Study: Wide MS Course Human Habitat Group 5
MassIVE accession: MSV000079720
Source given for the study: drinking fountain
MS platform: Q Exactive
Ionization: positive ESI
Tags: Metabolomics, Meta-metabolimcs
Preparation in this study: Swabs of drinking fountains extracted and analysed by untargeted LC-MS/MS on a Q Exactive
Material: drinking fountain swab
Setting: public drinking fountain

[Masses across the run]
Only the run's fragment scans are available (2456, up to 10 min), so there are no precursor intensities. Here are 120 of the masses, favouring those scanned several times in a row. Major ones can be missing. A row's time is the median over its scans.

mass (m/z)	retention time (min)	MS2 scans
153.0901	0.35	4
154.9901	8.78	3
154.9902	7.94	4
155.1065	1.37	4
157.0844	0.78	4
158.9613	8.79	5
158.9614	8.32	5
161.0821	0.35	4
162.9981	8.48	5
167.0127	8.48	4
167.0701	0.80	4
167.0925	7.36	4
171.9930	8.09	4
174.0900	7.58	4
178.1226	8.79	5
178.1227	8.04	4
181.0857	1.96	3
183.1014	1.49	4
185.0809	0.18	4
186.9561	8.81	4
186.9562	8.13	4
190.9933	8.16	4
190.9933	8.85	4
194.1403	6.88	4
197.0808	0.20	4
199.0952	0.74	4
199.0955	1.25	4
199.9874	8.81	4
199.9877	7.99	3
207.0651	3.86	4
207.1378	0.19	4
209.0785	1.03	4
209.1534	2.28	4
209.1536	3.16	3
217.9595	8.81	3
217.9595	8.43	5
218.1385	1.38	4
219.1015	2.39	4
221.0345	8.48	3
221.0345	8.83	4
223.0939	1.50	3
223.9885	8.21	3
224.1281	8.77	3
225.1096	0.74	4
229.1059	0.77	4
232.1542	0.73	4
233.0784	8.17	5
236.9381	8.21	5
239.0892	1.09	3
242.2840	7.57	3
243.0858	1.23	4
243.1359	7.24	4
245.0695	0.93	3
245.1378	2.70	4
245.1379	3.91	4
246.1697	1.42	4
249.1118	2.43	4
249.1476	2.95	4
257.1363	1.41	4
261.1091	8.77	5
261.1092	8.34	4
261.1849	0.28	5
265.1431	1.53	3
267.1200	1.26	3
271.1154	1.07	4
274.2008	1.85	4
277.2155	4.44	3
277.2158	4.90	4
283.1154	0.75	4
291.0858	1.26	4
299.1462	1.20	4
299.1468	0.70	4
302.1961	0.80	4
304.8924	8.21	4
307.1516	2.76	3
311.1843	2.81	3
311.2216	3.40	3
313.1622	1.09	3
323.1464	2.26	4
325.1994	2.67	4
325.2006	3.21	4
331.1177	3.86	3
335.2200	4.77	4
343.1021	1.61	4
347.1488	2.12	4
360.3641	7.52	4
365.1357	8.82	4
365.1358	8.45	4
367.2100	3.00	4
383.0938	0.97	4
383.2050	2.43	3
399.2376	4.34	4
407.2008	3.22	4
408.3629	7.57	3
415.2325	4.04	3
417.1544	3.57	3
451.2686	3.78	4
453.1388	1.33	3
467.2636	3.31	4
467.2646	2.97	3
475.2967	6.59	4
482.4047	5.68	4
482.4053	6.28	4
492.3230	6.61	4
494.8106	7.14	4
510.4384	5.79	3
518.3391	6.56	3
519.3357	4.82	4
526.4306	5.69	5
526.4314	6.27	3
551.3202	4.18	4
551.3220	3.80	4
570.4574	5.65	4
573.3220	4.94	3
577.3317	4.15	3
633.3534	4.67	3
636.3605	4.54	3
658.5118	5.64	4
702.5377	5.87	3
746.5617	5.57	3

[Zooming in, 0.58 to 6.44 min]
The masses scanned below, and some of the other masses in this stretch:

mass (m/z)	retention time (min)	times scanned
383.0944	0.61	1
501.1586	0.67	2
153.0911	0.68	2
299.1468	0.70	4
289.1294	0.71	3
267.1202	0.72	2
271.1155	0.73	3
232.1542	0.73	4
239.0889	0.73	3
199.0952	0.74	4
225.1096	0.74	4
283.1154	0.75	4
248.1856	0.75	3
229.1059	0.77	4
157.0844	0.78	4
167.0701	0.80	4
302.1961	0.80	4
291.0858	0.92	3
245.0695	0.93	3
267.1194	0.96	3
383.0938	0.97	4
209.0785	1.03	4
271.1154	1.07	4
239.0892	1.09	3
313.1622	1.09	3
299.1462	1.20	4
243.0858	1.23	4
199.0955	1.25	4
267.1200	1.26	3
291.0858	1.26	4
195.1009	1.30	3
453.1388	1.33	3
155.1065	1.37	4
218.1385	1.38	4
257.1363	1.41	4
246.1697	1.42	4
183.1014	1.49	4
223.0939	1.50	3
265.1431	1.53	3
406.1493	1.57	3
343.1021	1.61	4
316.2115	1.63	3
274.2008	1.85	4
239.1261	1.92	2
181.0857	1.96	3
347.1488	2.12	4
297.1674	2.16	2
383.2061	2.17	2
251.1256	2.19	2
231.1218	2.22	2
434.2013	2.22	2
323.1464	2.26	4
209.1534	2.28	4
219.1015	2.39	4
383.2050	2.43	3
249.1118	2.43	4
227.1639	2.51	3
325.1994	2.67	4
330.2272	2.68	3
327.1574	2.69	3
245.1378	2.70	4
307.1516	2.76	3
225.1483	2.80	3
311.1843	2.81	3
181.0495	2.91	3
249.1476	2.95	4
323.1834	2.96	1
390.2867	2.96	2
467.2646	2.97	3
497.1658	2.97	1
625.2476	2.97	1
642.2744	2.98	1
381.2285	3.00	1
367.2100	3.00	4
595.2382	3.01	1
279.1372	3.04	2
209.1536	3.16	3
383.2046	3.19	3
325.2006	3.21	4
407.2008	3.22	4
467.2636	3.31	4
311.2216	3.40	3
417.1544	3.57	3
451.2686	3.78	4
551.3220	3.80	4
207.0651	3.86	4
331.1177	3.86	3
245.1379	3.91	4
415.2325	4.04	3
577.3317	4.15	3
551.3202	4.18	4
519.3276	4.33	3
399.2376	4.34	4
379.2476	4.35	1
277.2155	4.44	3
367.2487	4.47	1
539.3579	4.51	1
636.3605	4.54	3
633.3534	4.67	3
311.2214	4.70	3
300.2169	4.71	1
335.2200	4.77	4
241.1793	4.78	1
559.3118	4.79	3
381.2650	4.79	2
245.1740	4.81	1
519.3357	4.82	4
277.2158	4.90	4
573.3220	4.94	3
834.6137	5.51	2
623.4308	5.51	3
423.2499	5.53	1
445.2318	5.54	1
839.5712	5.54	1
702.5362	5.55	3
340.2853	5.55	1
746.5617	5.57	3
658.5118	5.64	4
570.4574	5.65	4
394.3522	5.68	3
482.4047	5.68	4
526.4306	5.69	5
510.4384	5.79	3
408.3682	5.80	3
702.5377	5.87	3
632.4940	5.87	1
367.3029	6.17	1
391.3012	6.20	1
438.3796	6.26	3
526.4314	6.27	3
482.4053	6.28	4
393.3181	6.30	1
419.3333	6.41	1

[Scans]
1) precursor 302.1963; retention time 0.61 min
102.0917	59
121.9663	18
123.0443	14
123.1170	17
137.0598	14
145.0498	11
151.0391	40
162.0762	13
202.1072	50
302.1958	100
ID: Best ion formula, uncertain: C15H28NO5+.
Candidates for C15H27NO5 [M+H]+, with the chance of each:
  CC1(C)CC(O)CC(C)(C)N1CCOC(=O)CCC(=O)O: 22%
  CC1(C)CC(O)CC(C)(C)N1CCOC(=O)CCOC=O: 8%
  not listed: 70%
Peak formulas, by exact mass:
  102.0917 C5H12NO+
  123.0443 C7H7O2+
  123.1170 C9H15+
  137.0598 C8H9O2+
  145.0498 C6H9O4+
  151.0391 C8H7O3+
  162.0762 C6H12NO4+
  202.1072 C9H16NO4+
  302.1958 precursor

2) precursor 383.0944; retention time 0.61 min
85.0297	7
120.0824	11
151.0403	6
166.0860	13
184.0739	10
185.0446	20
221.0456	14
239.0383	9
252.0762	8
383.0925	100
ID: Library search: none. Formula: undetermined.

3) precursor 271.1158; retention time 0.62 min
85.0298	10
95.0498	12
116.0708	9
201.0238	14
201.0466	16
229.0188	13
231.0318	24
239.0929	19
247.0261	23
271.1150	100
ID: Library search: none. Formula: undetermined. By mass alone: 116.0708 C5H10NO2+, 95.0498 C6H7O+.

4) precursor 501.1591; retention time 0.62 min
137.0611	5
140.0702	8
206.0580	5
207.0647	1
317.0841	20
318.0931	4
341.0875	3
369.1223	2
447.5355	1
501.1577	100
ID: [M+Na]+ of C20H30O13; a weak lead is COc1cc(OC)c(OC2OC(COC3OCC(O)(CO)C3O)C(O)C(O)C2O)c(OC)c1 or something close to it. Class: Organooxygen compounds.
Peak formulas, by exact mass:
  206.0580 C11H10O4+•
  207.0647 C11H11O4+
  317.0841 C11H18NaO9+
  341.0875 C15H17O9+
  501.1577 precursor

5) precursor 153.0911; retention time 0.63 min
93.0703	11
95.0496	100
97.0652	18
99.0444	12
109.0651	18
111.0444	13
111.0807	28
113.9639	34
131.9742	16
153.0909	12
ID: Likely formula C9H12O2 ([M+H]+, ion C9H13O2+).
Peak formulas, by exact mass:
  93.0703 C7H9+ loss of C2H4O2
  95.0496 C6H7O+ loss of C3H6O
  97.0652 C6H9O+ loss of C3H4O
  99.0444 C5H7O2+ loss of C4H6
  109.0651 C7H9O+ loss of C2H4O
  111.0444 C6H7O2+ loss of C3H6
  111.0807 C7H11O+ loss of C2H2O

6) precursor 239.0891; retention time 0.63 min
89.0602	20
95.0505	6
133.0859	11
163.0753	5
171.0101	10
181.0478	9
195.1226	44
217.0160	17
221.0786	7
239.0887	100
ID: Composition C10H16NaO5+; not identified further. This scan alone may not settle the call.

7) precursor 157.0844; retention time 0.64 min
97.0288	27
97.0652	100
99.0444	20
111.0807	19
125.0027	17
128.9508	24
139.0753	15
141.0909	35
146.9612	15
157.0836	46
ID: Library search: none. Formula: undetermined. By mass alone: 111.0807 C7H11O+, 99.0444 C5H7O2+, 97.0652 C6H9O+, 97.0288 C5H5O2+.

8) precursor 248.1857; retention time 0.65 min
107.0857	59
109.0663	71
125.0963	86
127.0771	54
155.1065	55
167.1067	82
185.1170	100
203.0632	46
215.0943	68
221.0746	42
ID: Likely formula C12H22O4 ([M+NH4]+, ion C12H26NO4+).

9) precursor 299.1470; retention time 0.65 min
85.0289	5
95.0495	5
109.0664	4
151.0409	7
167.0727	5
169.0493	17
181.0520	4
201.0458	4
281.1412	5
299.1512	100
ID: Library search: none. Formula: undetermined. By mass alone: 95.0495 C6H7O+, 85.0289 C4H5O2+.

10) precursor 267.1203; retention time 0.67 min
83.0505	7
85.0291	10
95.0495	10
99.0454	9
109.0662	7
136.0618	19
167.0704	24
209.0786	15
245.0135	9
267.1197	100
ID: Best ion formula, uncertain: C12H20NaO5+. This scan alone may not settle the call.

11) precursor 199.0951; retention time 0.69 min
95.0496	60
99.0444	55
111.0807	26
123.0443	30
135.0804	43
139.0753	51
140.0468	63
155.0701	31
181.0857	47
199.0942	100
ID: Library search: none. Formula: undetermined. Neutral losses: H2O to 181.0857, C2H4O2 to 139.0753. By mass alone: 123.0443 C7H7O2+, 111.0807 C7H11O+, 99.0444 C5H7O2+, 95.0496 C6H7O+.

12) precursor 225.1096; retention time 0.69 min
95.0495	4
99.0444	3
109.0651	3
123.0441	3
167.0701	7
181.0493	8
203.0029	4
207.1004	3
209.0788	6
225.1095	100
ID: Likely formula C10H18O4 ([M+Na]+, ion C10H18NaO4+).

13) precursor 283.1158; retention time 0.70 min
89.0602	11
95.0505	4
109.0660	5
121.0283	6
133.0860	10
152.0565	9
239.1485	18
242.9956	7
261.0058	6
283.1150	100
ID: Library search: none. Formula: undetermined. By mass alone: 89.0602 C4H9O2+. Possible markers: 89.0602 (polyethylene glycol unit).

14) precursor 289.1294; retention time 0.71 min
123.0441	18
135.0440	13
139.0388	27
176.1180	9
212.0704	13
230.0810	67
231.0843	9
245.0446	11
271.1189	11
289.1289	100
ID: Likely formula C14H16N4O3 ([M+H]+, ion C14H17N4O3+).
Peak formulas, by exact mass:
  123.0441 C7H7O2+
  135.0440 C8H7O2+
  139.0388 C7H7O3+
  176.1180 C10H14N3+
  212.0704 C13H10NO2+ loss of CH7N3O
  230.0810 C13H12NO3+ loss of CH5N3
  271.1189 C14H15N4O2+ loss of H2O
  289.1289 precursor

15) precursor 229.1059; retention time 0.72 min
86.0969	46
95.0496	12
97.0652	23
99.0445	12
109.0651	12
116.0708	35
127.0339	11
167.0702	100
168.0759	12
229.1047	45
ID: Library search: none. Formula: undetermined. By mass alone: 109.0651 C7H9O+, 99.0445 C5H7O2+, 97.0652 C6H9O+, 95.0496 C6H7O+, 86.0969 C5H12N+. Possible markers: 86.0969 (leucine or isoleucine immonium).

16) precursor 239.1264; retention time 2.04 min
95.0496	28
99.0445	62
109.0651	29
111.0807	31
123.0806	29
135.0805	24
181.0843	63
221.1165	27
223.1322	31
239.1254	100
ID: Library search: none. Formula: undetermined. Neutral losses: H2O to 221.1165. By mass alone: 111.0807 C7H11O+, 109.0651 C7H9O+, 99.0445 C5H7O2+, 95.0496 C6H7O+.

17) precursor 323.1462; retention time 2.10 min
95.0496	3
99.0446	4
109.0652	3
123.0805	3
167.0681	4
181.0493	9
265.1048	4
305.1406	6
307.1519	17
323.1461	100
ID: Best ion formula, uncertain: C15H24NaO6+. This scan alone may not settle the call.
Peak formulas, by exact mass:
  95.0496 C6H7O+
  99.0446 C5H7O2+
  109.0652 C7H9O+
  167.0681 C7H12NaO3+
  181.0493 C9H9O4+
  265.1048 C12H18NaO5+ loss of C3H6O
  323.1461 precursor

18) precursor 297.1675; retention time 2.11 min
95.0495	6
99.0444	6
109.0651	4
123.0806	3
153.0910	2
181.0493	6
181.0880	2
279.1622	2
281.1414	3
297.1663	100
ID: Best ion formula, uncertain: C14H26NaO5+.
Peak formulas, by exact mass:
  95.0495 C6H7O+
  99.0444 C5H7O2+
  109.0651 C7H9O+
  297.1663 precursor

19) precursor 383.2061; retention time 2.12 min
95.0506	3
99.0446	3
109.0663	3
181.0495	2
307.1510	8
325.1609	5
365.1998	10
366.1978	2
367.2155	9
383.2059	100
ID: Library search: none. Formula: undetermined. By mass alone: 99.0446 C5H7O2+.

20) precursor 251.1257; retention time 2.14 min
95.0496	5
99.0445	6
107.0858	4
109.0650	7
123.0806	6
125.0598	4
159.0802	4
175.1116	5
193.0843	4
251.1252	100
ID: Best ion formula, uncertain: C12H20NaO4+. Another ion of the same compound would help confirm this.
Peak formulas, by exact mass:
  95.0496 C6H7O+
  99.0445 C5H7O2+
  107.0858 C8H11+
  109.0650 C7H9O+
  125.0598 C7H9O2+
  159.0802 C11H11O+
  175.1116 C12H15O+
  193.0843 C9H14NaO3+ loss of C3H6O
  251.1252 precursor

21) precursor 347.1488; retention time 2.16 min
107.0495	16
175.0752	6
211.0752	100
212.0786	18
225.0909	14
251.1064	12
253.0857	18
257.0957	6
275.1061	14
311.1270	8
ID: [M+H]+ of C19H22O6; a weak lead is Oc1ccc2cc1-c1cc(ccc1O)CC(O)C(O)CC(O)C(O)C2 or something close to it.
Candidates for C19H22O6 [M+H]+, with the chance of each:
  Oc1ccc2cc1-c1cc(ccc1O)CC(O)C(O)CC(O)C(O)C2: 35%
  Oc1ccc2cc1-c1cc(ccc1O)CC(O)C(O)C(O)CC(O)C2: 10%
  not listed: 55%
Peak formulas, by exact mass:
  107.0495 C7H7O+
  175.0752 C11H11O2+
  211.0752 C14H11O2+
  225.0909 C15H13O2+
  251.1064 C17H15O2+
  253.0857 C16H13O3+
  257.0957 C19H13O+
  275.1061 C19H15O2+
  311.1270 C19H19O4+ loss of 2 H2O

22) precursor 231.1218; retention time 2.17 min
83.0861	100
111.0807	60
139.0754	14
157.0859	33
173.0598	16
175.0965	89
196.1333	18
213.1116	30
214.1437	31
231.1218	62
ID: Composition C11H19O5+; not identified further. This scan alone may not settle the call.
Peak formulas, by exact mass:
  83.0861 C6H11+
  111.0807 C7H11O+
  139.0754 C8H11O2+ loss of C3H8O3
  157.0859 C8H13O3+ loss of C3H6O2
  175.0965 C8H15O4+ loss of C3H4O
  213.1116 C11H17O4+ loss of H2O
  231.1218 precursor

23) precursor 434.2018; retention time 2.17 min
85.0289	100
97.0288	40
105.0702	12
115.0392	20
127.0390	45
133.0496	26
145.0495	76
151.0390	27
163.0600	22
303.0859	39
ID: [M+NH4]+ of C19H28O10; a weak lead is OCC1OC(OC2C(O)COC(OCCc3ccccc3)C2O)C(O)C(O)C1O or something close to it. Class: Organooxygen compounds.
Peak formulas, by exact mass:
  85.0289 C4H5O2+
  97.0288 C5H5O2+
  105.0702 C8H9+
  115.0392 C5H7O3+
  127.0390 C6H7O3+
  133.0496 C5H9O4+
  145.0495 C6H9O4+
  151.0390 C8H7O3+
  163.0600 C6H11O5+
  303.0859 C16H15O6+

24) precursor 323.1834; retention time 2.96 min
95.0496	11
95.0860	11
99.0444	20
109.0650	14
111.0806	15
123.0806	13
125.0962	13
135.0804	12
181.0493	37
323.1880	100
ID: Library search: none. Formula candidates: C18H27O5+ 0.25. By mass alone: 111.0806 C7H11O+, 109.0650 C7H9O+, 99.0444 C5H7O2+, 95.0860 C7H11+, 95.0496 C6H7O+.

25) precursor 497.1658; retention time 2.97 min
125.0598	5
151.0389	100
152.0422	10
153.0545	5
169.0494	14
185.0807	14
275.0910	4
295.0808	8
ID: [M+H]+ of C23H28O12; a weak lead is COc1cc(C(=O)OCC2OC(Oc3cc(OC)c(OC)c(OC)c3)C(O)C(O)C2O)ccc1O or something close to it. Class: Tannins.
Peak formulas, by exact mass:
  125.0598 C7H9O2+
  151.0389 C8H7O3+
  153.0545 C8H9O3+
  169.0494 C8H9O4+
  185.0807 C9H13O4+
  295.0808 C14H15O7+

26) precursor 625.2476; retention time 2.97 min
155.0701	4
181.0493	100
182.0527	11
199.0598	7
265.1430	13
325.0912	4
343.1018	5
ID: [M+H]+ of C30H40O14; a weak lead is COc1cc(C(=O)OCC2OC(OC3CC4(C)COC(C)(C3)C4(O)C=CC(C)=CC(=O)O)C(O)C(O)C2O)cc(OC)c1O or something close to it. Class: Tannins.
Peak formulas, by exact mass:
  181.0493 C9H9O4+
  199.0598 C9H11O5+
  265.1430 C15H21O4+
  343.1018 C15H19O9+

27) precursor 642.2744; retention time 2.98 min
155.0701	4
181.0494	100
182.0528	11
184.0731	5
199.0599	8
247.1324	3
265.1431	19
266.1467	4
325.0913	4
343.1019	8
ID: Elutes with scan 26, and the two masses fit one molecule, C30H40O14, as [M+H]+ there and [M+NH4]+ here. [M+NH4]+ of C30H40O14; a weak lead is COc1cc(C(=O)OCC2OC(OC3CC4(C)COC(C)(C3)C4(O)C=CC(C)=CC(=O)O)C(O)C(O)C2O)cc(OC)c1O or something close to it.
Peak formulas, by exact mass:
  181.0494 C9H9O4+
  199.0599 C9H11O5+
  265.1431 C15H21O4+
  325.0913 C15H17O8+
  343.1019 C15H19O9+

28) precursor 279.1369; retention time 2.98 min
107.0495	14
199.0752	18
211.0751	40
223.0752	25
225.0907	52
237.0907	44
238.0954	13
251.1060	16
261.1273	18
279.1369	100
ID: Likely formula C19H18O2 ([M+H]+, ion C19H19O2+).
Candidates for C19H18O2 [M+H]+, with the chance of each:
  Oc1ccc2cc1-c1cc(ccc1O)CCC=CC=CC2: 21%
  Oc1ccc2cc1Oc1ccc(cc1)CCC=CC=CC2: 8%
  not listed: 71%
Peak formulas, by exact mass:
  107.0495 C7H7O+
  199.0752 C13H11O2+ loss of C6H8
  211.0751 C14H11O2+ loss of C5H8
  223.0752 C15H11O2+ loss of C4H8
  225.0907 C15H13O2+ loss of C4H6
  237.0907 C16H13O2+ loss of C3H6
  251.1060 C17H15O2+ loss of C2H4
  261.1273 C19H17O+ loss of H2O
  279.1369 precursor

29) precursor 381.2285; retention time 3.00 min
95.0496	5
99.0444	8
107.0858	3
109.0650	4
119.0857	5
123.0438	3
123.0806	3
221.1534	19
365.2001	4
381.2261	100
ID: Best ion formula, uncertain: C21H33O6+.
Peak formulas, by exact mass:
  95.0496 C6H7O+
  99.0444 C5H7O2+
  107.0858 C8H11+
  109.0650 C7H9O+
  119.0857 C9H11+
  123.0438 C7H7O2+
  221.1534 C14H21O2+
  381.2261 precursor

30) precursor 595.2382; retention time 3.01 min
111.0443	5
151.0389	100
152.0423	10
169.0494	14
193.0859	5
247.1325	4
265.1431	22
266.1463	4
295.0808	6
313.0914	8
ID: Best ion formula, uncertain: C29H39O13+.
Peak formulas, by exact mass:
  111.0443 C6H7O2+
  151.0389 C8H7O3+
  169.0494 C8H9O4+
  193.0859 C11H13O3+
  247.1325 C15H19O3+
  265.1431 C15H21O4+
  295.0808 C14H15O7+
  313.0914 C14H17O8+

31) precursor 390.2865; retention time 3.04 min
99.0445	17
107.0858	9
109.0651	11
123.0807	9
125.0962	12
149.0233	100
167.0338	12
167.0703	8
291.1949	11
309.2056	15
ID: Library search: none. Formula: undetermined. By mass alone: 109.0651 C7H9O+, 107.0858 C8H11+, 99.0445 C5H7O2+.

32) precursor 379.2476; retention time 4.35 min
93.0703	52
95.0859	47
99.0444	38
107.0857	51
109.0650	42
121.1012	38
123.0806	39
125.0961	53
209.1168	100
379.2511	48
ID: Likely formula C22H34O5 ([M+H]+, ion C22H35O5+).
Peak formulas, by exact mass:
  93.0703 C7H9+
  95.0859 C7H11+
  99.0444 C5H7O2+
  107.0857 C8H11+
  109.0650 C7H9O+
  209.1168 C12H17O3+
  379.2511 precursor

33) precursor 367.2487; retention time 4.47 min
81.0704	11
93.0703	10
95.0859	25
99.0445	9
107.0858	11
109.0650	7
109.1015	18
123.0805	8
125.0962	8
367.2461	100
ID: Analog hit: FA 20:3;O2 | [M+H]+ | delta +27.9949 | +CO. (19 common, 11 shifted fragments) Formula C21H34O5, [M+H]+. The link is tentative.
Peak formulas, by exact mass:
  81.0704 C6H9+
  93.0703 C7H9+
  95.0859 C7H11+
  107.0858 C8H11+
  109.0650 C7H9O+
  109.1015 C8H13+
  367.2461 precursor

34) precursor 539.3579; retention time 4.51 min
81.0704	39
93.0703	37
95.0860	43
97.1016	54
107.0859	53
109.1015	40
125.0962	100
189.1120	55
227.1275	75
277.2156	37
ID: Best ion formula, uncertain: C30H51O8+.
Peak formulas, by exact mass:
  81.0704 C6H9+
  93.0703 C7H9+
  95.0860 C7H11+
  97.1016 C7H13+
  107.0859 C8H11+
  109.1015 C8H13+
  189.1120 C9H17O4+
  227.1275 C12H19O4+
  277.2156 C18H29O2+

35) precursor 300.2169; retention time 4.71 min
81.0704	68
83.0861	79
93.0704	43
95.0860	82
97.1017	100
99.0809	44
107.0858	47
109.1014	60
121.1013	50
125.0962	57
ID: Best ion formula, uncertain: C16H30NO4+.
Peak formulas, by exact mass:
  81.0704 C6H9+
  83.0861 C6H11+
  93.0704 C7H9+
  95.0860 C7H11+
  97.1017 C7H13+
  99.0809 C6H11O+
  107.0858 C8H11+
  109.1014 C8H13+

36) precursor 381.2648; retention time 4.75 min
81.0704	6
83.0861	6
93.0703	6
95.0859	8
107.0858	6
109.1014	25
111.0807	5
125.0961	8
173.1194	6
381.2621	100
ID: Best ion formula, uncertain: C22H37O5+.
Peak formulas, by exact mass:
  81.0704 C6H9+
  83.0861 C6H11+
  93.0703 C7H9+
  95.0859 C7H11+
  107.0858 C8H11+
  109.1014 C8H13+
  111.0807 C7H11O+
  381.2621 precursor

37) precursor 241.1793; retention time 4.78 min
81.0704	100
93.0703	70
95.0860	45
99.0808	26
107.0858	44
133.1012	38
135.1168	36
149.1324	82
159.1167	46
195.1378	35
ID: Composition C14H25O3+; not identified further.
Peak formulas, by exact mass:
  81.0704 C6H9+
  93.0703 C7H9+
  95.0860 C7H11+
  99.0808 C6H11O+
  107.0858 C8H11+
  135.1168 C10H15+
  149.1324 C11H17+ loss of C3H8O3
  159.1167 C12H15+
  195.1378 C12H19O2+ loss of C2H6O

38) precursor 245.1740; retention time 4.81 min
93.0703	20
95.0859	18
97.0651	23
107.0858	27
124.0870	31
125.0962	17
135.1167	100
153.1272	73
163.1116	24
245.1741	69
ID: Likely formula C13H24O4 ([M+H]+, ion C13H25O4+).
Peak formulas, by exact mass:
  93.0703 C7H9+
  95.0859 C7H11+
  97.0651 C6H9O+
  107.0858 C8H11+
  135.1167 C10H15+
  153.1272 C10H17O+ loss of C3H8O3
  163.1116 C11H15O+
  245.1741 precursor

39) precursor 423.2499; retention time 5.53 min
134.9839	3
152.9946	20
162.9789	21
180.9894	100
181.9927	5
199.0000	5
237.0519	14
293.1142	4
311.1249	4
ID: Likely dibutyl 2-dibutoxyphosphorylbutanedioate, CCCCOC(=O)CC(C(=O)OCCCC)P(=O)(OCCCC)OCCCC (C20H39O7P, [M+H]+).
Candidates for C20H39O7P [M+H]+, with the chance of each:
  dibutyl 2-dibutoxyphosphorylbutanedioate, CCCCOC(=O)CC(C(=O)OCCCC)P(=O)(OCCCC)OCCCC: 75%
  not listed: 25%
Peak formulas, by exact mass:
  152.9946 C3H6O5P+
  162.9789 C4H4O5P+
  180.9894 C4H6O6P+
  199.0000 C4H8O7P+
  237.0519 C8H14O6P+

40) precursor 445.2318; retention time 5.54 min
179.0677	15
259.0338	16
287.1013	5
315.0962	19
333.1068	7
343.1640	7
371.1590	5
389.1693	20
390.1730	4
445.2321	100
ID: Comes out with scan 39, and the two masses fit one molecule, C20H39O7P, as [M+H]+ there and [M+Na]+ here. [M+Na]+ of C20H39O7P; best candidate, uncertain: dibutyl 2-dibutoxyphosphorylbutanedioate, CCCCOC(=O)CC(C(=O)OCCCC)P(=O)(OCCCC)OCCCC. Class: Organic phosphonic acids and derivatives.
Candidates for C20H39O7P [M+Na]+, with the chance of each:
  dibutyl 2-dibutoxyphosphorylbutanedioate, CCCCOC(=O)CC(C(=O)OCCCC)P(=O)(OCCCC)OCCCC: 53%
  CC(C)COC(=O)CC(C(=O)OCC(C)C)P(=O)(OCC(C)C)OCC(C)C (in silico): 6%
  not listed: 41%
Peak formulas, by exact mass:
  179.0677 C8H12NaO3+
  259.0338 C8H13NaO6P+
  287.1013 C11H21NaO5P+
  315.0962 C12H21NaO6P+
  333.1068 C12H23NaO7P+
  343.1640 C15H29NaO5P+
  371.1590 C16H29NaO6P+ loss of C4H10O
  389.1693 C16H31NaO7P+ loss of C4H8
  445.2321 precursor

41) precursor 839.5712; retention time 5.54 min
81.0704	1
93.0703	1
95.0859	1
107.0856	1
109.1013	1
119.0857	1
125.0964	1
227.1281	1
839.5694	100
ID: Best ion formula, uncertain: C41H84NaO15+. Another ion of the same compound would help confirm this.
Peak formulas, by exact mass:
  81.0704 C6H9+
  93.0703 C7H9+
  95.0859 C7H11+
  107.0856 C8H11+
  109.1013 C8H13+
  119.0857 C9H11+
  227.1281 C12H19O4+
  839.5694 precursor

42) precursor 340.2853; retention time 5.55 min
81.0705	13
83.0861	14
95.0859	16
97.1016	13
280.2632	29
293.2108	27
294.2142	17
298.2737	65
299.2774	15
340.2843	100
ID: Best ion formula, uncertain: C20H38NO3+.
Peak formulas, by exact mass:
  81.0705 C6H9+
  83.0861 C6H11+
  95.0859 C7H11+
  97.1016 C7H13+
  280.2632 C18H34NO+ loss of C2H4O2
  298.2737 C18H36NO2+ loss of C2H2O
  340.2843 precursor

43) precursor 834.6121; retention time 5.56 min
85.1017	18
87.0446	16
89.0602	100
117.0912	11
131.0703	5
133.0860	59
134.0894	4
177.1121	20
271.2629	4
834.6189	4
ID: [M+NH4]+ of C41H84O15; a weak lead is CCCCCCCCCCCCCOCCOCCOCCOCCOCCOCCOCCOCCOCCOCCOCCOCCOCCOCCO or something close to it. Class: Organooxygen compounds.
Candidates for C41H84O15 [M+NH4]+, with the chance of each:
  CCCCCCCCCCCCCOCCOCCOCCOCCOCCOCCOCCOCCOCCOCCOCCOCCOCCOCCO: 37%
  CC(C)CCCCCCCCCCOCCOCCOCCOCCOCCOCCOCCOCCOCCOCCOCCOCCOCCOCCO: 5%
  not listed: 58%
Peak formulas, by exact mass:
  85.1017 C6H13+
  87.0446 C4H7O2+
  89.0602 C4H9O2+
  117.0912 C6H13O2+
  131.0703 C6H11O3+
  177.1121 C8H17O4+
  271.2629 C17H35O2+
  834.6189 precursor

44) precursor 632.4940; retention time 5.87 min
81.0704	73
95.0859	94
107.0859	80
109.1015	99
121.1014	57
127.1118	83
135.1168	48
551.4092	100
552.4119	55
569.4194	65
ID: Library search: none. Formula: undetermined. By mass alone: 135.1168 C10H15+, 127.1118 C8H15O+, 109.1015 C8H13+, 107.0859 C8H11+, 95.0859 C7H11+, 81.0704 C6H9+.

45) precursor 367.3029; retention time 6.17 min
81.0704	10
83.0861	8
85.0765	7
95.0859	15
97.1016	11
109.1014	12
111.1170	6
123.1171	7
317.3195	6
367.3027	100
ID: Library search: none. Formula: undetermined. By mass alone: 123.1171 C9H15+, 111.1170 C8H15+, 109.1014 C8H13+, 97.1016 C7H13+, 95.0859 C7H11+, 85.0765 C4H9N2+, 83.0861 C6H11+, 81.0704 C6H9+.

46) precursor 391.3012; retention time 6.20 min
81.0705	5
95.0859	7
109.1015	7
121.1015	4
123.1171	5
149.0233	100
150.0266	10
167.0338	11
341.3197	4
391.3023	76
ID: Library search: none. Formula: undetermined. By mass alone: 109.1015 C8H13+, 95.0859 C7H11+, 81.0705 C6H9+.

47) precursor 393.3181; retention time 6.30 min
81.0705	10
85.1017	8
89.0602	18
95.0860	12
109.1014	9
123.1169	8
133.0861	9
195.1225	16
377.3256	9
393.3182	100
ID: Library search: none. Formula: undetermined. By mass alone: 123.1169 C9H15+, 109.1014 C8H13+, 95.0860 C7H11+, 89.0602 C4H9O2+, 85.1017 C6H13+, 81.0705 C6H9+. Possible markers: 89.0602 (polyethylene glycol unit).

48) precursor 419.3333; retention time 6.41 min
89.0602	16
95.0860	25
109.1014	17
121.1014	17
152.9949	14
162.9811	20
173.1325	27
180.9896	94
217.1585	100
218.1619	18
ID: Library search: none. Formula: undetermined. By mass alone: 173.1325 C13H17+, 109.1014 C8H13+, 95.0860 C7H11+, 89.0602 C4H9O2+. Possible markers: 89.0602 (polyethylene glycol unit).

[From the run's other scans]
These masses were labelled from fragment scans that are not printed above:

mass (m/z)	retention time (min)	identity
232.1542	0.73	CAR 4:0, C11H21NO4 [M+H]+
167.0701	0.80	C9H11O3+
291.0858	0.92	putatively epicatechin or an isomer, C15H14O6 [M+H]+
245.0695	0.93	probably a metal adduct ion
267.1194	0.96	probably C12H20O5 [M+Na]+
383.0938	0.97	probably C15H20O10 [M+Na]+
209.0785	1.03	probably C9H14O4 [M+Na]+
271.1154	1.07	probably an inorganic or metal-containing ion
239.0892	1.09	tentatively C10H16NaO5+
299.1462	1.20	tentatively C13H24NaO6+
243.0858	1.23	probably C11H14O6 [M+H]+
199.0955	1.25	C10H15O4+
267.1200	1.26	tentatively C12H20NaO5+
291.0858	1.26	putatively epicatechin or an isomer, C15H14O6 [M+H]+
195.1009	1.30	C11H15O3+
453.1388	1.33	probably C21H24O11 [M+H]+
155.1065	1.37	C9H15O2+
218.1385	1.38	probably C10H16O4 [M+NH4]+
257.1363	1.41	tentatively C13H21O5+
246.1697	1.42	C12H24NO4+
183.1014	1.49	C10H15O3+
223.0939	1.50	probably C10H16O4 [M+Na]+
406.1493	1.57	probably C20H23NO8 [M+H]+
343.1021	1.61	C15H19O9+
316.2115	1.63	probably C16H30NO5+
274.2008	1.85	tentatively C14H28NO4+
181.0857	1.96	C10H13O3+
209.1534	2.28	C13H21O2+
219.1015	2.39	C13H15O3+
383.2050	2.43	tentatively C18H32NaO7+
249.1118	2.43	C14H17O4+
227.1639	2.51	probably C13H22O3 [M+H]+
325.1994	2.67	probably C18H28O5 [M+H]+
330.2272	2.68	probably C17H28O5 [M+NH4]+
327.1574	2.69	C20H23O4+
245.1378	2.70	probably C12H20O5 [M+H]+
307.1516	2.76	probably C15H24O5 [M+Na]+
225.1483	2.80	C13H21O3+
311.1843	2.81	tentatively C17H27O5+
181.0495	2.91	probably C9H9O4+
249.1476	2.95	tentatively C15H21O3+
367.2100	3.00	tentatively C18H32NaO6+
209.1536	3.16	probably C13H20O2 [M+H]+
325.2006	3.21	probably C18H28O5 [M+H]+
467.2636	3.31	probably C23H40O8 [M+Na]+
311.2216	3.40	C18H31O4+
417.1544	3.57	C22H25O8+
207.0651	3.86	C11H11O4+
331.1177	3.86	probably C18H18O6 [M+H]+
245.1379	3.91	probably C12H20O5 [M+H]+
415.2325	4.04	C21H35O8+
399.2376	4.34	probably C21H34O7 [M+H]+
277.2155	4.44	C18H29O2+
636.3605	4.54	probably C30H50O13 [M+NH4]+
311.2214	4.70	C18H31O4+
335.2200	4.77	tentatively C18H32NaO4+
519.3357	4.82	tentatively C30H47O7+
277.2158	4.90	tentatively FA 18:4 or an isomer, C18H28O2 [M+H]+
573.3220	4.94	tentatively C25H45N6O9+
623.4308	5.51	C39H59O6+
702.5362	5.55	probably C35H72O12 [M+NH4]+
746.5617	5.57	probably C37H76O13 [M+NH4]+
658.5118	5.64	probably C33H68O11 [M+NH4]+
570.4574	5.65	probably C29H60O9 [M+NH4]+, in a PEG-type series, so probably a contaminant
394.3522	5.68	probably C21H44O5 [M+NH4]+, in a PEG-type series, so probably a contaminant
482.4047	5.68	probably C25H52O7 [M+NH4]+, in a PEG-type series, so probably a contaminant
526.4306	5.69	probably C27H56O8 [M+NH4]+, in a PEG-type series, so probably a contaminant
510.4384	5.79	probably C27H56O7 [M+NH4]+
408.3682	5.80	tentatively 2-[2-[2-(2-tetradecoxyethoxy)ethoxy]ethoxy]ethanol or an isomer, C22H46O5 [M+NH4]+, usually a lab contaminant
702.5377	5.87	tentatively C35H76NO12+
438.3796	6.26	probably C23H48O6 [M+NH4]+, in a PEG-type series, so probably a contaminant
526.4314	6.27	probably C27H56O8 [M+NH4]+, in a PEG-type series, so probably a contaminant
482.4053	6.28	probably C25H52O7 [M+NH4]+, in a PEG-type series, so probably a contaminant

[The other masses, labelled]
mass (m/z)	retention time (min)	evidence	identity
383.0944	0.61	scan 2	unknown
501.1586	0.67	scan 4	tentatively COc1cc(OC)c(OC2OC(COC3OCC(O)(CO)C3O)C(O)C(O)C2O)c(OC)c1 or an isomer, C20H30O13 [M+Na]+
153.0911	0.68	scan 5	probably C9H12O2 [M+H]+
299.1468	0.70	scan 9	unknown
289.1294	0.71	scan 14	probably C14H16N4O3 [M+H]+
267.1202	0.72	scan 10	tentatively C12H20NaO5+
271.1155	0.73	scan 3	unknown
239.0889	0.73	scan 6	probably C10H16NaO5+
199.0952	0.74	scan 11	unknown
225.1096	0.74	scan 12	probably C10H18O4 [M+Na]+
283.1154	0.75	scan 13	unknown
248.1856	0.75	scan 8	probably C12H22O4 [M+NH4]+
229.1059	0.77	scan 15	unknown
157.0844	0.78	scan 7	unknown
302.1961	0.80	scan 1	tentatively C15H28NO5+
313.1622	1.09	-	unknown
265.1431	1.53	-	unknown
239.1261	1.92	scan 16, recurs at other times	unknown (perhaps background, or a peak's tail)
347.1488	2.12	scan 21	tentatively Oc1ccc2cc1-c1cc(ccc1O)CC(O)C(O)CC(O)C(O)C2 or an isomer, C19H22O6 [M+H]+
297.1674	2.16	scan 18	tentatively C14H26NaO5+
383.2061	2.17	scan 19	unknown
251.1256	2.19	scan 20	tentatively C12H20NaO4+
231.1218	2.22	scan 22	probably C11H19O5+
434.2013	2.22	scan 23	tentatively OCC1OC(OC2C(O)COC(OCCc3ccccc3)C2O)C(O)C(O)C1O or an isomer, C19H28O10 [M+NH4]+
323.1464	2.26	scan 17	tentatively C15H24NaO6+
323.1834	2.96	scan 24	unknown
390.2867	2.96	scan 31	unknown
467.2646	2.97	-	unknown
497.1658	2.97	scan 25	tentatively COc1cc(C(=O)OCC2OC(Oc3cc(OC)c(OC)c(OC)c3)C(O)C(O)C2O)ccc1O or an isomer, C23H28O12 [M+H]+
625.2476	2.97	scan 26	tentatively COc1cc(C(=O)OCC2OC(OC3CC4(C)COC(C)(C3)C4(O)C=CC(C)=CC(=O)O)C(O)C(O)C2O)cc(OC)c1O or an isomer, C30H40O14 [M+H]+
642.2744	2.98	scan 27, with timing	probably [M+NH4]+ of the molecule that gives 625.2476 (C30H40O14)
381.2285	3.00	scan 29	tentatively C21H33O6+
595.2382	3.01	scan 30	tentatively C29H39O13+
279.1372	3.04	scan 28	probably C19H18O2 [M+H]+
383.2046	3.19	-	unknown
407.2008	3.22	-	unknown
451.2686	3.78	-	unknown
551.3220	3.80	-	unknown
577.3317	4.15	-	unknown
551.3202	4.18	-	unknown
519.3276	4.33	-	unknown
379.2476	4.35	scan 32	probably C22H34O5 [M+H]+
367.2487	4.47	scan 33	probably C21H34O5 [M+H]+
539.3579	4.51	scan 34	tentatively C30H51O8+
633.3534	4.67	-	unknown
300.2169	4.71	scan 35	tentatively C16H30NO4+
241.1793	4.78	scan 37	C14H25O3+
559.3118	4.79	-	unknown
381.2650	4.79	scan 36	tentatively C22H37O5+
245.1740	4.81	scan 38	probably C13H24O4 [M+H]+
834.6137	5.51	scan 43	tentatively CCCCCCCCCCCCCOCCOCCOCCOCCOCCOCCOCCOCCOCCOCCOCCOCCOCCOCCO or an isomer, C41H84O15 [M+NH4]+, usually a lab contaminant
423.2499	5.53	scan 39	likely dibutyl 2-dibutoxyphosphorylbutanedioate, C20H39O7P [M+H]+, usually a lab contaminant
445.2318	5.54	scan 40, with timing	probably [M+Na]+ of the molecule that gives 423.2499 (likely dibutyl 2-dibutoxyphosphorylbutanedioate), usually a lab contaminant
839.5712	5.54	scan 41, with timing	probably [M+Na]+ of the molecule that gives 834.6137 (C41H84O15), usually a lab contaminant
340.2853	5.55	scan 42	tentatively C20H38NO3+
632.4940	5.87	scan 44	unknown
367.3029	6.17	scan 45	unknown
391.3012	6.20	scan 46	unknown
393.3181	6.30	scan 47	unknown
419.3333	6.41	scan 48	unknown

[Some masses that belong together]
- At 2.97 min, 2 masses probably come from one molecule, tentatively COc1cc(C(=O)OCC2OC(OC3CC4(C)COC(C)(C3)C4(O)C=CC(C)=CC(=O)O)C(O)C(O)C2O)cc(OC)c1O or an isomer (C30H40O14): 625.2476 [M+H]+ and 642.2744 [M+NH4]+.
- At 5.51 min, 2 masses probably come from one molecule, tentatively CCCCCCCCCCCCCOCCOCCOCCOCCOCCOCCOCCOCCOCCOCCOCCOCCOCCOCCO or an isomer (C41H84O15), usually a lab contaminant: 834.6137 [M+NH4]+ and 839.5712 [M+Na]+.
- At 5.53 min, 2 masses probably come from one molecule, likely dibutyl 2-dibutoxyphosphorylbutanedioate (C20H39O7P), usually a lab contaminant: 423.2499 [M+H]+ and 445.2318 [M+Na]+.